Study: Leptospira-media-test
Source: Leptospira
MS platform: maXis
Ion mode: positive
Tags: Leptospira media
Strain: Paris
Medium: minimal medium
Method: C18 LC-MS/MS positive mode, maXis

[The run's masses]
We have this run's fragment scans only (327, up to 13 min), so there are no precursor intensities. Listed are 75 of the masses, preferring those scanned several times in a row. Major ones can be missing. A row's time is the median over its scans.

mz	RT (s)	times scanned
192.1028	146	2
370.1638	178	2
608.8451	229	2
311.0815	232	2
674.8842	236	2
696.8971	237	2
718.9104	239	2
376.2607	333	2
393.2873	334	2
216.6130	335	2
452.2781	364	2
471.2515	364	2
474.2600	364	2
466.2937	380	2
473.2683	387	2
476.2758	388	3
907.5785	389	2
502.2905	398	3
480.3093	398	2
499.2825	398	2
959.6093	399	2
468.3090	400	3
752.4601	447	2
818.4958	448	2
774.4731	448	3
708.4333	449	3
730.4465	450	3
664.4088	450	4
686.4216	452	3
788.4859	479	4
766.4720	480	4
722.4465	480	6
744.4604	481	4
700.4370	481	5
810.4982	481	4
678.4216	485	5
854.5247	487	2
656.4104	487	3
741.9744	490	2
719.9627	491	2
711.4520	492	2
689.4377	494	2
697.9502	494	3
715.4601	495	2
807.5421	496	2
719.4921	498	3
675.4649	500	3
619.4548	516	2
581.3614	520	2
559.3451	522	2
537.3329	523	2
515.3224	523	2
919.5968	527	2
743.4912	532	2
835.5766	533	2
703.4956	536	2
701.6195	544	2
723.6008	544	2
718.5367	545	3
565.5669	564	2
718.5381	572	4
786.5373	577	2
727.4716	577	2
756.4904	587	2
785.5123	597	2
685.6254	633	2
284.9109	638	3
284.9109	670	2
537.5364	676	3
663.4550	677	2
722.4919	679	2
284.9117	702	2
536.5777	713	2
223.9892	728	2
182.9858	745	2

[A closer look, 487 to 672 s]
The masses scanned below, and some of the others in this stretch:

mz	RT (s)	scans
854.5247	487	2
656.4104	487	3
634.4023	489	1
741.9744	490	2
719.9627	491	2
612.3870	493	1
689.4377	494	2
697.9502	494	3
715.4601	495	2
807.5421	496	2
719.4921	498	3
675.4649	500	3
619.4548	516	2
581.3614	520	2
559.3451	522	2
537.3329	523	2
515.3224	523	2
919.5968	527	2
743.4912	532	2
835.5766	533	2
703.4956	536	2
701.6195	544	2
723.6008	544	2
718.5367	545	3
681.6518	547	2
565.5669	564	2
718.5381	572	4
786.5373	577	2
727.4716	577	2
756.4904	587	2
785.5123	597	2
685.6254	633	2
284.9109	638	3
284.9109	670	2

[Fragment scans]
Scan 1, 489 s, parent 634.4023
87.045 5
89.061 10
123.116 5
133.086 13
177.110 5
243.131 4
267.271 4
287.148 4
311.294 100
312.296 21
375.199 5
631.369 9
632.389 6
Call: Fragments with one fitting formula: 123.116 C9H15+. No formula scored well. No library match.

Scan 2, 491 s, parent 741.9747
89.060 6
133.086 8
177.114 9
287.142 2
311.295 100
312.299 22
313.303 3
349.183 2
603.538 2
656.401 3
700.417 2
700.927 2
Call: Fragments with one fitting formula: 89.060 C4H9O2+. No formula scored well. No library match.

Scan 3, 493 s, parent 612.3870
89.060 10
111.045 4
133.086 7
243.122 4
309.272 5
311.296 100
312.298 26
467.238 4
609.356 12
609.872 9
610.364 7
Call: Fragments with one fitting formula: 89.060 C4H9O2+. No formula scored well. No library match.

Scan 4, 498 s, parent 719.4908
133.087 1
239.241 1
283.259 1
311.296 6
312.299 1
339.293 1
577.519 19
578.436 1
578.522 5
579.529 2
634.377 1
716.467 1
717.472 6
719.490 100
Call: Ion formula probably C36H72NaO12+. This ion alone may not settle the call.

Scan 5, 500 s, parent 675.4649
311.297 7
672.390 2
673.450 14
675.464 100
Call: Ion formula probably C34H68NaO11+. This ion alone may not settle the call.

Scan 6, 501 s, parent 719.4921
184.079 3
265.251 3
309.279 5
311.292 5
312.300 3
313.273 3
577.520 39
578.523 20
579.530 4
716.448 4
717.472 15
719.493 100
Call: Ion formula probably C36H72NaO12+. This ion alone may not settle the call.

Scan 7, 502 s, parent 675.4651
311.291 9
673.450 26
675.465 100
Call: Ion formula probably C34H68NaO11+. This ion alone may not settle the call.

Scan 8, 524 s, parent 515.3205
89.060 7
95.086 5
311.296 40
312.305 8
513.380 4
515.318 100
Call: Fragments with one fitting formula: 95.086 C7H11+, 89.060 C4H9O2+. No formula scored well. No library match.

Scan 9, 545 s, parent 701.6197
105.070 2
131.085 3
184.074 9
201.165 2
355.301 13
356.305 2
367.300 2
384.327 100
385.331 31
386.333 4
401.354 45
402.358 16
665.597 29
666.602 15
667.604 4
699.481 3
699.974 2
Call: Ion formula probably C44H81N2O4+. Class: Fatty Acyls.
Candidates for C44H80N2O4 [M+H]+, with the chance of each: CCCCCCC(O)CCCCCCCCCCC(=O)NCc1cccc(CNC(=O)CCCCCCCCCCC(O)CCCCCC)c1 0.28 | CCCCCCC(O)CCCCCCCCCCC(=O)NCc1ccc(CNC(=O)CCCCCCCCCCC(O)CCCCCC)cc1 0.17 | CCCCCCCC(O)CCCCCCCCCC(=O)NCc1cccc(CNC(=O)CCCCCCCCCC(O)CCCCCCC)c1 0.03 | not listed 0.52
Assigned peaks: m/z 384.327 C26H42NO+ | m/z 401.354 C26H45N2O+ | m/z 665.597 C44H77N2O2+

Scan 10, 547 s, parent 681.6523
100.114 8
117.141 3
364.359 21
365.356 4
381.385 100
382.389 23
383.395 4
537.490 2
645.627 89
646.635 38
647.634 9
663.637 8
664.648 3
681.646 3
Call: [M+H]+ of C42H84N2O4; a weak lead is CCCCCCC(O)CCCCCCCCCCC(=O)NCCCCCCNC(=O)CCCCCCCCCCC(O)CCCCCC or something close to it.
Assigned peaks: m/z 364.359 C24H46NO+ | m/z 381.385 C24H49N2O+ | m/z 645.627 C42H81N2O2+ | m/z 663.637 C42H83N2O3+ | m/z 681.646 C42H85N2O4+ precursor

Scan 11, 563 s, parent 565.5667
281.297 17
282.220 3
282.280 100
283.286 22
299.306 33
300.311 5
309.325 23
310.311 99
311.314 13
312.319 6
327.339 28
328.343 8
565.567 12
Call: Ion formula probably C36H73N2O2+. This spectrum alone may not be enough to confirm it.

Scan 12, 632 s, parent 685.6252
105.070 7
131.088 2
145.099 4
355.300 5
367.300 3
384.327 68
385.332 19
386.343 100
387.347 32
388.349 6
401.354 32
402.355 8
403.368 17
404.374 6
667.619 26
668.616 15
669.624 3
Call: Ion formula probably C44H81N2O3+.
Candidates for C44H80N2O3 [M+H]+, with the chance of each: CCCCCCCCCCCCCCCCCC(=O)NCc1cccc(CNC(=O)CCCCCCCCCCC(O)CCCCCC)c1 0.26 | not listed 0.74
Assigned peaks: m/z 105.070 C8H9+ | m/z 355.300 C25H39O+ | m/z 384.327 C26H42NO+ | m/z 386.343 C26H44NO+ | m/z 401.354 C26H45N2O+ | m/z 403.368 C26H47N2O+

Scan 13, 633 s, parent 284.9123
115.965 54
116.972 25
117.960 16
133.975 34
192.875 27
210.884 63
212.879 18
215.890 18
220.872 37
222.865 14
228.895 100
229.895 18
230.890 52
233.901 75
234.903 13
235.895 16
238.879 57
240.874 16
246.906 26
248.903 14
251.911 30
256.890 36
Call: Likely inorganic or metal-containing ion.

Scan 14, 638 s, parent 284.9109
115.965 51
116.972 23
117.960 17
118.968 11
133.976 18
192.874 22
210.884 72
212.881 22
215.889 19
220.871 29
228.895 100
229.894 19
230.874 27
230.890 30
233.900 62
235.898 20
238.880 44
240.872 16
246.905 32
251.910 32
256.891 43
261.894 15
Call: Likely inorganic or metal-containing ion.

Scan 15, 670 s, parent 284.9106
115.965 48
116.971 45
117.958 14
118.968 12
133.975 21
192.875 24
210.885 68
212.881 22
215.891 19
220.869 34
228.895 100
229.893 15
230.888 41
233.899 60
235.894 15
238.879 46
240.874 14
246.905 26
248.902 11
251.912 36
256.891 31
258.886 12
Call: Likely inorganic or metal-containing ion.

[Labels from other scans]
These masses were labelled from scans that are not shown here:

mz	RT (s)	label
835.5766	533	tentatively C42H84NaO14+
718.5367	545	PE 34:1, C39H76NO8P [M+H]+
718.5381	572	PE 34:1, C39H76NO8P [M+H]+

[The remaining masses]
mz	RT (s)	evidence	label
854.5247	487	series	likely an ethoxylated polymer, one of a series with steps of C2H4O
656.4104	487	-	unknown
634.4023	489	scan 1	unknown
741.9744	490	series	likely an ethoxylated polymer, one of a series with steps of C2H4O
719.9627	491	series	likely an ethoxylated polymer, one of a series with steps of C2H4O
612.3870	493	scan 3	unknown
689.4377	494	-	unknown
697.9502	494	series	likely an ethoxylated polymer, one of a series with steps of C2H4O
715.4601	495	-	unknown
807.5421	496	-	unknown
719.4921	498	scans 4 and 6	tentatively C36H72NaO12+
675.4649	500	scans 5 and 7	tentatively C34H68NaO11+
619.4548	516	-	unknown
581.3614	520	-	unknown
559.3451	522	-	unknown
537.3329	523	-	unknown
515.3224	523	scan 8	unknown
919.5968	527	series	likely an ethoxylated polymer, one of a series with steps of C2H4O
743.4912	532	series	likely an ethoxylated polymer, one of a series with steps of C2H4O
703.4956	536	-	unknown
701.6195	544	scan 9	tentatively C44H81N2O4+
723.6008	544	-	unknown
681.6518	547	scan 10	tentatively CCCCCCC(O)CCCCCCCCCCC(=O)NCCCCCCNC(=O)CCCCCCCCCCC(O)CCCCCC or an isomer, C42H84N2O4 [M+H]+, usually a lab contaminant
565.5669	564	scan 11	tentatively C36H73N2O2+
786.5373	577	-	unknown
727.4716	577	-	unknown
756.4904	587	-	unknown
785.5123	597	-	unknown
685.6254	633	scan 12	tentatively C44H81N2O3+
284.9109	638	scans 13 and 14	probably an inorganic or metal-containing ion
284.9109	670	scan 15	probably an inorganic or metal-containing ion